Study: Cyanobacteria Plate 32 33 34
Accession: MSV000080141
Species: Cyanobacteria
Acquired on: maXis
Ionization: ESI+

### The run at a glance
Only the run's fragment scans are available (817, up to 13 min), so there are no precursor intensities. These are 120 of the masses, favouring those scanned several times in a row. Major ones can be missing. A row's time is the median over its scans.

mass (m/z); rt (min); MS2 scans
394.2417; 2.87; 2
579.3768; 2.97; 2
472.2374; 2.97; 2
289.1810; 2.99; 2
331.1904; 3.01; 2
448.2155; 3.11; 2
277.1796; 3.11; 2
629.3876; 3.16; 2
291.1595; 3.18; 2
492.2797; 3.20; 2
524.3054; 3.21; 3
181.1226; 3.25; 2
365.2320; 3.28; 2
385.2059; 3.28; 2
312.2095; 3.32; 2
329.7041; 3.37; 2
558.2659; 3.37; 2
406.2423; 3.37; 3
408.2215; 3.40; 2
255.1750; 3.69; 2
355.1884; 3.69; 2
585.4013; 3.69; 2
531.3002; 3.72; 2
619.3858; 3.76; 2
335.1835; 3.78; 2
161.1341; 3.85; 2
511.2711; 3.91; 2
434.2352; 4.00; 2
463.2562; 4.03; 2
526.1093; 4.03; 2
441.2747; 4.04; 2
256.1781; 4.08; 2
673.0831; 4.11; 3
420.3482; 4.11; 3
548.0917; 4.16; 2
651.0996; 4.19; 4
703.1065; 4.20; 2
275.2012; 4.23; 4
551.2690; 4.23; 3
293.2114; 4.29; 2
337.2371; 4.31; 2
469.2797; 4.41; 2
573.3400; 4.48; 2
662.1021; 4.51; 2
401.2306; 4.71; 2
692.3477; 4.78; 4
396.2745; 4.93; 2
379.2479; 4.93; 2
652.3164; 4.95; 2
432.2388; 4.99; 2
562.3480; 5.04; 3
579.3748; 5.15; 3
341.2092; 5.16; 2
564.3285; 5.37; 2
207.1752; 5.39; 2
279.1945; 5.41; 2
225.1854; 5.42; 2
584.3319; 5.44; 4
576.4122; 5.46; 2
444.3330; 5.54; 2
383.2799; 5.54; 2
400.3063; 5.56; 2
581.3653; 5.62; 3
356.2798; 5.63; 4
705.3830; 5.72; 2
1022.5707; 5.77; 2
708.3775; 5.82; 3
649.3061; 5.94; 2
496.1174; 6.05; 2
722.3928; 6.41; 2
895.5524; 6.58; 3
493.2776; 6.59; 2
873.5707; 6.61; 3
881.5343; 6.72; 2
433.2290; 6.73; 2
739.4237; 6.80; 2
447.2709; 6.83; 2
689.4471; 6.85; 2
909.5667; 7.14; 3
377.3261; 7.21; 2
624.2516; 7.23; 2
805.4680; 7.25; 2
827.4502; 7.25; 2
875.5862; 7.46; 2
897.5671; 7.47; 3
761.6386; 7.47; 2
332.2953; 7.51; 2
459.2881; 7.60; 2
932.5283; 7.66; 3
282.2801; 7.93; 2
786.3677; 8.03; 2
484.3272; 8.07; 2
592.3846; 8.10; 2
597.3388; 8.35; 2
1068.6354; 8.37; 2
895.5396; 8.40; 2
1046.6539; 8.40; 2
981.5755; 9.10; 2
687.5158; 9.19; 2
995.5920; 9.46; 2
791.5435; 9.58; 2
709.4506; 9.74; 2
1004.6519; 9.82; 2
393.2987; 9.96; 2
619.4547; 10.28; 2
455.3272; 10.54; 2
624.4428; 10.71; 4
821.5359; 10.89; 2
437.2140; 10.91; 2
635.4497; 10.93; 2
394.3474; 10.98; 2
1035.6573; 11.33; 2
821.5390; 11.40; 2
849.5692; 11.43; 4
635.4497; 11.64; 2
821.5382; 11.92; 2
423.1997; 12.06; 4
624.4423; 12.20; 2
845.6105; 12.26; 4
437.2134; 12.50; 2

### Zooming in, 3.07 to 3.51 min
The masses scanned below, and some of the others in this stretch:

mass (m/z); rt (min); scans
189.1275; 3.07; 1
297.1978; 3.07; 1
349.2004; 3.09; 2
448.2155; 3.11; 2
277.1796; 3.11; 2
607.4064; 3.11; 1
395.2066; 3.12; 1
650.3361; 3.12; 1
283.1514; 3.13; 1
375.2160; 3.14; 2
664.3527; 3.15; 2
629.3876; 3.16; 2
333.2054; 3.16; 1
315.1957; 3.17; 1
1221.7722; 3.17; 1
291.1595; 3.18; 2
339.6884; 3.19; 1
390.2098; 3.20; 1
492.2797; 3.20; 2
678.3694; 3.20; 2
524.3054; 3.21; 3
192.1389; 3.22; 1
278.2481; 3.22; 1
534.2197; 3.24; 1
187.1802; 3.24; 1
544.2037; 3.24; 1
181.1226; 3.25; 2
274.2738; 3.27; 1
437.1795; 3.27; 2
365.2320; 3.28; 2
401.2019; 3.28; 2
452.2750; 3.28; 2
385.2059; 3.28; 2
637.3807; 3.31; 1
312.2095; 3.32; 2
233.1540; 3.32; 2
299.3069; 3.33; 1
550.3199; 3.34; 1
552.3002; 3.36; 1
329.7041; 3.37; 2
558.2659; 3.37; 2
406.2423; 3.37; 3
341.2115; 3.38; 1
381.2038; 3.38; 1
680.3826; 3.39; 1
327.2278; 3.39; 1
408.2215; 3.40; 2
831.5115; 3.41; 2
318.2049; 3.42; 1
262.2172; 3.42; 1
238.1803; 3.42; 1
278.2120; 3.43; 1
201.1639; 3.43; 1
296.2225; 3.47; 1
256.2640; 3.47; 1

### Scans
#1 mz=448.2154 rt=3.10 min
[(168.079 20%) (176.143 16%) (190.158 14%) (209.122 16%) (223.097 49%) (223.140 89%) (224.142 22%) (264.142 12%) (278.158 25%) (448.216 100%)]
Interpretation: Ranked ion formulas (unconfirmed): C24H34NO5S+ 0.48. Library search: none.

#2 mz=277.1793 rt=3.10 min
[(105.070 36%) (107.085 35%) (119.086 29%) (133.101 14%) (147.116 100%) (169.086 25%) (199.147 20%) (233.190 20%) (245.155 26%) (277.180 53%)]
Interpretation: The ion is C17H25O3+.
Annotated peaks: m/z 277.180 C17H25O3+ (precursor); m/z 245.155 C16H21O2+; m/z 233.190 C16H25O+; m/z 199.147 C15H19+; m/z 169.086 C9H13O3+; m/z 147.116 C11H15+; m/z 133.101 C10H13+; m/z 119.086 C9H11+; m/z 107.085 C8H11+; m/z 105.070 C8H9+

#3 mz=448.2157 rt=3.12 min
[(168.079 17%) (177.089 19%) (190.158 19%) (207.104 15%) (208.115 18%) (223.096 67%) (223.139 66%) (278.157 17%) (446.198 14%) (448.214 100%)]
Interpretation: Formula: undetermined. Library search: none.

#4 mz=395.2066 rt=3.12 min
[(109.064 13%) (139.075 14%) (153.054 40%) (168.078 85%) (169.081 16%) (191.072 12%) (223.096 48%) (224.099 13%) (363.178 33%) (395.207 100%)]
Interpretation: Losses from the precursor: CH4O to 363.178. Formula: undetermined. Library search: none.

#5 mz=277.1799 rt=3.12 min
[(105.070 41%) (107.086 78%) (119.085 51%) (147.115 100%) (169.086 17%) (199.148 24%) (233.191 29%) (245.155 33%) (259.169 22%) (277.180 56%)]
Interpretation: The ion is C17H25O3+.
Annotated peaks: m/z 277.180 C17H25O3+ (precursor); m/z 259.169 C17H23O2+; m/z 245.155 C16H21O2+; m/z 233.191 C16H25O+; m/z 199.148 C15H19+; m/z 169.086 C9H13O3+; m/z 119.085 C9H11+; m/z 107.086 C8H11+; m/z 105.070 C8H9+

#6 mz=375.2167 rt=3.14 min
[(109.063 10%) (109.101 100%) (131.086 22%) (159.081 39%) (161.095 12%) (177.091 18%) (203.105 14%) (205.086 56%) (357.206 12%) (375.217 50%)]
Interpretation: The ion is C22H31O5+.
Annotated peaks: m/z 375.217 C22H31O5+ (precursor); m/z 357.206 C22H29O4+; m/z 205.086 C12H13O3+; m/z 203.105 C13H15O2+; m/z 177.091 C11H13O2+; m/z 161.095 C11H13O+; m/z 159.081 C11H11O+; m/z 131.086 C10H11+; m/z 109.101 C8H13+

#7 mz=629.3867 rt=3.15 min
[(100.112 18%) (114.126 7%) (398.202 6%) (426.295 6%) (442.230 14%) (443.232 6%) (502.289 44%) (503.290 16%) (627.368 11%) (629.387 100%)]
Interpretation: C32H54N4NaO7+; most likely C32H54N4O7 as [M+Na]+. No structure assigned. This ion alone may not settle the call.
Annotated peaks: m/z 629.387 C32H54N4NaO7+ (precursor); m/z 442.230 C22H33N3NaO5+; m/z 100.112 C6H14N+

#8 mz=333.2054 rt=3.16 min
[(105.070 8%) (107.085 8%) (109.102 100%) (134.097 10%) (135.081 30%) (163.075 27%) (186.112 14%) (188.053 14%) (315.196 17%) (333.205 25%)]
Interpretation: The ion is C20H29O4+.
Annotated peaks: m/z 333.205 C20H29O4+ (precursor); m/z 315.196 C20H27O3+; m/z 163.075 C10H11O2+; m/z 135.081 C9H11O+; m/z 109.102 C8H13+; m/z 107.085 C8H11+; m/z 105.070 C8H9+

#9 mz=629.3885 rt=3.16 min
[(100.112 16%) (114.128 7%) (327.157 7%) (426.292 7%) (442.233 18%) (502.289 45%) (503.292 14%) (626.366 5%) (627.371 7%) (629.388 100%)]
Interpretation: C32H54N4NaO7+; most likely C32H54N4O7 as [M+Na]+. No structure assigned. This ion alone may not settle the call.
Annotated peaks: m/z 629.388 C32H54N4NaO7+ (precursor); m/z 442.233 C22H33N3NaO5+; m/z 114.128 C7H16N+; m/z 100.112 C6H14N+

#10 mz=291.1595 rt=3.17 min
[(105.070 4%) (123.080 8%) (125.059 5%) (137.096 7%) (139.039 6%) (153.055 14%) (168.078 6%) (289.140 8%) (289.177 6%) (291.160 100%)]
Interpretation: C17H23O4+; most likely C17H22O4 as [M+H]+. No structure assigned.
Ranked candidates for C17H22O4 [M+H]+: COc1c(C)c(C=CC(C)=CC(C)C(C)=O)oc(=O)c1C (in silico): 0.08; COc1oc(C2CC3(CO2)C2CCCC23)c(C)c(=O)c1C (in silico): 0.04; none of these: 0.88
Annotated peaks: m/z 291.160 C17H23O4+ (precursor); m/z 168.078 C9H12O3+•; m/z 153.055 C8H9O3+; m/z 139.039 C7H7O3+; m/z 137.096 C9H13O+; m/z 125.059 C7H9O2+; m/z 123.080 C8H11O+; m/z 105.070 C8H9+

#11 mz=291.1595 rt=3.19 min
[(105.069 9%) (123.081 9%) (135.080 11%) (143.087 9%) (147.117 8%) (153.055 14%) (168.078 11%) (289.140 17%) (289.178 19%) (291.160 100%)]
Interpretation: Tentative composition C17H23O4+.
Annotated peaks: m/z 291.160 C17H23O4+ (precursor); m/z 168.078 C9H12O3+•; m/z 153.055 C8H9O3+; m/z 147.117 C11H15+; m/z 135.080 C9H11O+; m/z 105.069 C8H9+

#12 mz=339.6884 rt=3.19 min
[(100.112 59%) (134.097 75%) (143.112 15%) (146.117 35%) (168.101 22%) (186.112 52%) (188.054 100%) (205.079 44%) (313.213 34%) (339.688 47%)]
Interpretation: Low-mass fragments fit 134.097 C9H12N+, 100.112 C6H14N+. Formula: undetermined. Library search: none.

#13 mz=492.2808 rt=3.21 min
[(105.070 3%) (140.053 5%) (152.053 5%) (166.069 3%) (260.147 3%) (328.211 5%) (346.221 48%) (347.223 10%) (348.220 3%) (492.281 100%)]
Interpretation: Tentative composition C27H42NO5S+.
Annotated peaks: m/z 492.281 C27H42NO5S+ (precursor); m/z 348.220 C17H34NO4S+; m/z 346.221 C21H32NOS+; m/z 260.147 C16H22NS+; m/z 166.069 C9H12NS+; m/z 152.053 C8H10NS+; m/z 140.053 C7H10NS+; m/z 105.070 C8H9+

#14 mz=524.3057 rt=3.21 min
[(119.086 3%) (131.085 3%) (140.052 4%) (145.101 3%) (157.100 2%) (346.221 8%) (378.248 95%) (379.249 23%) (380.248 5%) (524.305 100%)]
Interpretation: Tentative composition C28H46NO6S+.
Annotated peaks: m/z 524.305 C28H46NO6S+ (precursor); m/z 380.248 C18H38NO5S+; m/z 378.248 C22H36NO2S+; m/z 140.052 C7H10NS+

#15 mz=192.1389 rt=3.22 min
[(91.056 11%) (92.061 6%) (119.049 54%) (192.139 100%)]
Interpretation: The ion is C12H18NO+.
Annotated peaks: m/z 192.139 C12H18NO+ (precursor); m/z 119.049 C8H7O+

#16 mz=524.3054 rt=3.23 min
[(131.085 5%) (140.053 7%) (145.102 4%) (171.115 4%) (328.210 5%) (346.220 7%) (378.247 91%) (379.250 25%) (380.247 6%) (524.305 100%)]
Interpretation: Tentative composition C28H46NO6S+.
Annotated peaks: m/z 524.305 C28H46NO6S+ (precursor); m/z 380.247 C18H38NO5S+; m/z 378.247 C22H36NO2S+; m/z 145.102 C11H13+; m/z 140.053 C7H10NS+; m/z 131.085 C10H11+

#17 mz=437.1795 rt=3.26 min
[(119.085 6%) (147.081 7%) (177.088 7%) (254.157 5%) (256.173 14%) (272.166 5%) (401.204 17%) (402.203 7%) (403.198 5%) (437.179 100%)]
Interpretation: Losses from the precursor: HCl to 401.204. Formula: undetermined. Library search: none.

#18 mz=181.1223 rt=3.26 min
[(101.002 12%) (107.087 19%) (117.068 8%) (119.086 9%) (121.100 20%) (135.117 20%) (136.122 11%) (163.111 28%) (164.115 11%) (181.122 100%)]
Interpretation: C11H17O2+; most likely C11H16O2 as [M+H]+. No structure assigned. This scan alone may not settle the call.
Ranked candidates for C11H16O2 [M+H]+: Dihydroactinidiolide, CC1(C)CCCC2(C)OC(=O)C=C12: 0.32; 3,4-dimethyl-1-oxaspiro[4.5]dec-3-en-2-one, CC1=C(C)C2(CCCCC2)OC1=O: 0.05; CC1=C(C)C2(C)CC(=O)OC2(C)C1: 0.03; 5,6,7a-trimethyl-3,3a,4,7-tetrahydro-1-benzofuran-2-one, CC1=C(C)CC2(C)OC(=O)CC2C1: 0.03; none of these: 0.57
Annotated peaks: m/z 181.122 C11H17O2+ (precursor); m/z 163.111 C11H15O+; m/z 135.117 C10H15+; m/z 121.100 C9H13+; m/z 119.086 C9H11+

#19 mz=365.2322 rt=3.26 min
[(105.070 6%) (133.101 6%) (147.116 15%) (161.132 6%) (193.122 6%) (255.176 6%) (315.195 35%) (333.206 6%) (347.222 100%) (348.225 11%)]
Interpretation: C21H33O5+; most likely C21H32O5 as [M+H]+. No structure assigned.
Annotated peaks: m/z 347.222 C21H31O4+; m/z 333.206 C20H29O4+; m/z 315.195 C20H27O3+; m/z 255.176 C18H23O+; m/z 193.122 C12H17O2+; m/z 161.132 C12H17+; m/z 147.116 C11H15+; m/z 133.101 C10H13+; m/z 105.070 C8H9+

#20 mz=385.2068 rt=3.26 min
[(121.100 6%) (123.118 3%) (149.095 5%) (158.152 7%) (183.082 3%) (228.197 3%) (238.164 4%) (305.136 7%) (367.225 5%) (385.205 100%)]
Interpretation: Formula: undetermined. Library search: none.

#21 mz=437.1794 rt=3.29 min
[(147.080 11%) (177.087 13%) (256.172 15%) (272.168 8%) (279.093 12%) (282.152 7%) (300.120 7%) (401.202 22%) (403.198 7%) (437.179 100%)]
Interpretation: Losses from the precursor: HCl to 401.202. Formula: undetermined. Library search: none.

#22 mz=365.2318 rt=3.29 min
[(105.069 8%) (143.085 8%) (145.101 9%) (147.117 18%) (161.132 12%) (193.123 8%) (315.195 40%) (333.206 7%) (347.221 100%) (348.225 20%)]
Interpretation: Tentative composition C21H33O5+.
Annotated peaks: m/z 347.221 C21H31O4+; m/z 333.206 C20H29O4+; m/z 315.195 C20H27O3+; m/z 193.123 C12H17O2+; m/z 161.132 C12H17+; m/z 147.117 C11H15+; m/z 145.101 C11H13+; m/z 143.085 C11H11+; m/z 105.069 C8H9+

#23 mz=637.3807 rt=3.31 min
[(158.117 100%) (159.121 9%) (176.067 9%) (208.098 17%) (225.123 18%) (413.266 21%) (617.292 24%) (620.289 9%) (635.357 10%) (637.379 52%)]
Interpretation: Formula: undetermined. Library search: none.

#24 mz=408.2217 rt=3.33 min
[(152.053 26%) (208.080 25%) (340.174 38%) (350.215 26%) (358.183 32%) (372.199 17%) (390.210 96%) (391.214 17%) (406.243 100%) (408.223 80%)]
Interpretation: The ion is C22H34NO4S+.
Annotated peaks: m/z 408.223 C22H34NO4S+ (precursor); m/z 390.210 C22H32NO3S+; m/z 372.199 C22H30NO2S+; m/z 358.183 C21H28NO2S+; m/z 350.215 C20H32NO2S+; m/z 340.174 C21H26NOS+; m/z 208.080 C11H14NOS+; m/z 152.053 C8H10NS+

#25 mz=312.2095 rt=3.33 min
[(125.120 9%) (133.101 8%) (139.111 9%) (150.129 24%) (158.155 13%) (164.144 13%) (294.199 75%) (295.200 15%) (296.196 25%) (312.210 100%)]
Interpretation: Tentative composition C18H31ClNO+.
Annotated peaks: m/z 312.210 C18H31ClNO+ (precursor); m/z 294.199 C18H29ClN+; m/z 164.144 C11H18N+; m/z 139.111 C9H15O+; m/z 133.101 C10H13+

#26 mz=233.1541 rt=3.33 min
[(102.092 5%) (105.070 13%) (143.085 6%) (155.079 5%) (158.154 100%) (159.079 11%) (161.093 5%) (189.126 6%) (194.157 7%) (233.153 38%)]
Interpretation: The ion is C15H21O2+. This scan alone may not settle the call. Some main peaks are unassigned, so the spectrum may be mixed.

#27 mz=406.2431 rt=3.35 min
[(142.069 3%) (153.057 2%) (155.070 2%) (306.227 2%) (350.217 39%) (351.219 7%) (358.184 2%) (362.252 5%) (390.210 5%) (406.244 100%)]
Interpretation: Losses from the precursor: CO2 to 362.252. Ranked ion formulas (unconfirmed): C23H36NO3S+ 0.33. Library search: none.

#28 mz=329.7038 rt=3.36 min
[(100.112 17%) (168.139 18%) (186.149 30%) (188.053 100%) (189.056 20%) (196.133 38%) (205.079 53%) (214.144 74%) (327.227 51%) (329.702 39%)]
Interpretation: Low-mass fragments fit 100.112 C6H14N+. Formula: undetermined. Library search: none.

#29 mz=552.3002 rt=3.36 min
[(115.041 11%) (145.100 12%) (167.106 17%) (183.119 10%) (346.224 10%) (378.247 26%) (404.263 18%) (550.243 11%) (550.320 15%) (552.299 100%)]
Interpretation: Formula: undetermined. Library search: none.

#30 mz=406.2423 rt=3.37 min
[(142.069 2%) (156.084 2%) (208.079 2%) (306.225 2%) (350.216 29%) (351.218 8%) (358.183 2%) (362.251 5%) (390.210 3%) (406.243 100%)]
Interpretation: Losses from the precursor: CO2 to 362.251. Ranked ion formulas (unconfirmed): C23H36NO3S+ 0.59. If right, neutral C23H35NO3S, [M+H]+. Under C23H36NO3S+: fragment formulas: 390.210 C22H32NO3S+, 362.251 C22H36NOS+, 358.183 C21H28NO2S+, 350.216 C20H32NO2S+, 306.225 C19H32NS+, 208.079 C11H14NOS+, 156.084 C8H14NS+, 142.069 C7H12NS+. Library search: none.

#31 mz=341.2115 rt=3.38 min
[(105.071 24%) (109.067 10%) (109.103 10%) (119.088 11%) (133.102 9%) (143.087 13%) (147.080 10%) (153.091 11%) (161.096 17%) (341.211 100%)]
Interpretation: Low-mass fragments fit 133.102 C10H13+, 105.071 C8H9+. Formula: undetermined. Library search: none.

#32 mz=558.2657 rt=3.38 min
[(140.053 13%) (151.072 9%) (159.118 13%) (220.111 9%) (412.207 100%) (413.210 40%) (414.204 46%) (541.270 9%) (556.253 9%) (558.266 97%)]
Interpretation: Losses from the precursor: C6H10O4 to 412.207. Formula: undetermined. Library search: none.

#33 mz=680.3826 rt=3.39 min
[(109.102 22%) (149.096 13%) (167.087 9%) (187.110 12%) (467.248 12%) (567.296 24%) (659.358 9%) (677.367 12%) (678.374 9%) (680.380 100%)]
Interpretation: Low-mass fragments fit 109.102 C8H13+. Formula: undetermined. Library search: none.

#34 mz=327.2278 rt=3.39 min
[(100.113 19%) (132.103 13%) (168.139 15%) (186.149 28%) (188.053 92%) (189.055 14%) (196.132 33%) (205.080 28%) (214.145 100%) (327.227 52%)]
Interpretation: Low-mass fragments fit 168.139 C10H18NO+, 100.113 C6H14N+. Formula: undetermined. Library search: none.

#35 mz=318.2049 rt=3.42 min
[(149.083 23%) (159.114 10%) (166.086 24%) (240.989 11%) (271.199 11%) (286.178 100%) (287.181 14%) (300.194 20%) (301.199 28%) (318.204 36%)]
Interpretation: The ion is C17H29NNaO3+. This ion alone may not settle the call.
Annotated peaks: m/z 318.204 C17H29NNaO3+ (precursor); m/z 301.199 C17H28NNaO2+•; m/z 300.194 C17H27NNaO2+; m/z 286.178 C16H25NNaO2+; m/z 166.086 C9H12NO2+; m/z 149.083 C9H11NO+•

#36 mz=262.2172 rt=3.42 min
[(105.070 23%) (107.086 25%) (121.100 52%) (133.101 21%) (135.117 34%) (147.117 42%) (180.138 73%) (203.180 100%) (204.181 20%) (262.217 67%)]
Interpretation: The ion is C17H28NO+.
Annotated peaks: m/z 262.217 C17H28NO+ (precursor); m/z 203.180 C15H23+; m/z 180.138 C11H18NO+; m/z 147.117 C11H15+; m/z 135.117 C10H15+; m/z 133.101 C10H13+; m/z 121.100 C9H13+; m/z 107.086 C8H11+; m/z 105.070 C8H9+

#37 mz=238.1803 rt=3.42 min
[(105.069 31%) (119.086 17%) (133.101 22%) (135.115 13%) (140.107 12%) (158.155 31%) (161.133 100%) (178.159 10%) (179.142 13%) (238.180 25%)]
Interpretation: C14H24NO2+; most likely C14H23NO2 as [M+H]+. No structure assigned.
Annotated peaks: m/z 238.180 C14H24NO2+ (precursor); m/z 179.142 C12H19O+; m/z 178.159 C12H20N+; m/z 161.133 C12H17+; m/z 158.155 C9H20NO+; m/z 140.107 C8H14NO+; m/z 133.101 C10H13+; m/z 119.086 C9H11+; m/z 105.069 C8H9+

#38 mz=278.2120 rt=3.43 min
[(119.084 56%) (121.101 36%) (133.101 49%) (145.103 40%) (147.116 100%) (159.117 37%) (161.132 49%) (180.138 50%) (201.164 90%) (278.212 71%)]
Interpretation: The ion is C17H28NO2+.
Annotated peaks: m/z 278.212 C17H28NO2+ (precursor); m/z 201.164 C15H21+; m/z 180.138 C11H18NO+; m/z 161.132 C12H17+; m/z 159.117 C12H15+; m/z 147.116 C11H15+; m/z 133.101 C10H13+; m/z 121.101 C9H13+; m/z 119.084 C9H11+

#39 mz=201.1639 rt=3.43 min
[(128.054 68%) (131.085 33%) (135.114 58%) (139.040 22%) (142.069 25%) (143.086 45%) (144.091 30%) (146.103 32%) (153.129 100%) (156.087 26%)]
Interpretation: Tentative composition C15H21+. May be an in-source fragment. Some main peaks are unassigned, so the spectrum may be mixed.

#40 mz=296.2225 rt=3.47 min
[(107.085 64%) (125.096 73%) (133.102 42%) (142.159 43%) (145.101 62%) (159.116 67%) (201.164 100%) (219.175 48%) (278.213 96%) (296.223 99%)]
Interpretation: C17H30NO3+; most likely C17H29NO3 as [M+H]+. No structure assigned.
Annotated peaks: m/z 296.223 C17H30NO3+ (precursor); m/z 278.213 C17H28NO2+; m/z 219.175 C15H23O+; m/z 201.164 C15H21+; m/z 159.116 C12H15+; m/z 145.101 C11H13+; m/z 142.159 C9H20N+; m/z 133.102 C10H13+; m/z 125.096 C8H13O+; m/z 107.085 C8H11+

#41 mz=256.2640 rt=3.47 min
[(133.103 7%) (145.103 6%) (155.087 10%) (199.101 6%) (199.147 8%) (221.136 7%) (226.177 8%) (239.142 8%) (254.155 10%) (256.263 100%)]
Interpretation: Tentative composition C16H34NO+. This ion alone may not settle the call.

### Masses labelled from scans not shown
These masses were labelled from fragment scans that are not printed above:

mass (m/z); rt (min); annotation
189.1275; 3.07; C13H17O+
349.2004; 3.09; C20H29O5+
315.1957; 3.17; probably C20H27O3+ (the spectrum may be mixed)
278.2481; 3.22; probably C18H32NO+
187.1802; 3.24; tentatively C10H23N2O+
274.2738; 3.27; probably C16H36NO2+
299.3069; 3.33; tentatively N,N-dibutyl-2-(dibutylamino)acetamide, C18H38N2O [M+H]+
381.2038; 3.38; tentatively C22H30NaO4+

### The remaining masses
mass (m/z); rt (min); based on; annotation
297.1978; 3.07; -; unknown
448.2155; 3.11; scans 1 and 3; unknown
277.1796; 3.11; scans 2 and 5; C17H25O3+
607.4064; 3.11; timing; probably [M+H]+ of the molecule that gives 629.3876 (C32H54N4O7)
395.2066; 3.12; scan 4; unknown
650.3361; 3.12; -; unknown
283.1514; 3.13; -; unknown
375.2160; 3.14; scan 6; C22H31O5+
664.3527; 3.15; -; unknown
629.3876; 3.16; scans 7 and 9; probably C32H54N4O7 [M+Na]+
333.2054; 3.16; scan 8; C20H29O4+
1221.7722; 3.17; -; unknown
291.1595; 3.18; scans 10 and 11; probably C17H22O4 [M+H]+
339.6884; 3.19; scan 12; unknown
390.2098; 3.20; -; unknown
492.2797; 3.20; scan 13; tentatively C27H42NO5S+
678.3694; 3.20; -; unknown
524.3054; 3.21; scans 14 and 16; tentatively C28H46NO6S+
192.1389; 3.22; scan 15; C12H18NO+
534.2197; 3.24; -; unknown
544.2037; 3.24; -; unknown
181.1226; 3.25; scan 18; probably C11H16O2 [M+H]+
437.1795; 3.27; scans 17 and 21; unknown
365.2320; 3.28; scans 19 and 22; probably C21H32O5 [M+H]+
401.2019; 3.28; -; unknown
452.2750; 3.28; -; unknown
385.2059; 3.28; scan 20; unknown
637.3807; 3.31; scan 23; unknown
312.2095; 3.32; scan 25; tentatively C18H31ClNO+
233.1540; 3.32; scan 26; probably C15H21O2+ (the spectrum may be mixed)
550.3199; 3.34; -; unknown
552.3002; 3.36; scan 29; unknown
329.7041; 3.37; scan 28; unknown
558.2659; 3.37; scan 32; unknown
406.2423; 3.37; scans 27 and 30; unknown
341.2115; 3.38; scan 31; unknown
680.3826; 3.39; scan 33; unknown
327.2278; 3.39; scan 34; unknown
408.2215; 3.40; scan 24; C22H34NO4S+
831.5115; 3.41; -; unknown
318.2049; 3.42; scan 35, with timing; probably [M+Na]+ of the molecule that gives 296.2225 (C17H29NO3)
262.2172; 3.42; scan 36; C17H28NO+
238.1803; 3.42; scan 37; probably C14H23NO2 [M+H]+
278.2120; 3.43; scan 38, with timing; probably [M+H-H2O]+ of the molecule that gives 296.2225 (C17H29NO3)
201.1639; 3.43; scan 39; tentatively C15H21+ (the spectrum may be mixed)
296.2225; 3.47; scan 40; probably C17H29NO3 [M+H]+
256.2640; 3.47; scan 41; tentatively C16H34NO+

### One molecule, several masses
- At 3.16 min, 2 masses probably come from one molecule, C32H54N4O7: 629.3876 [M+Na]+ and 607.4064 [M+H]+.
- At 3.47 min, 3 masses probably come from one molecule, C17H29NO3: 296.2225 [M+H]+, 318.2049 [M+Na]+ and 278.2120 [M+H-H2O]+.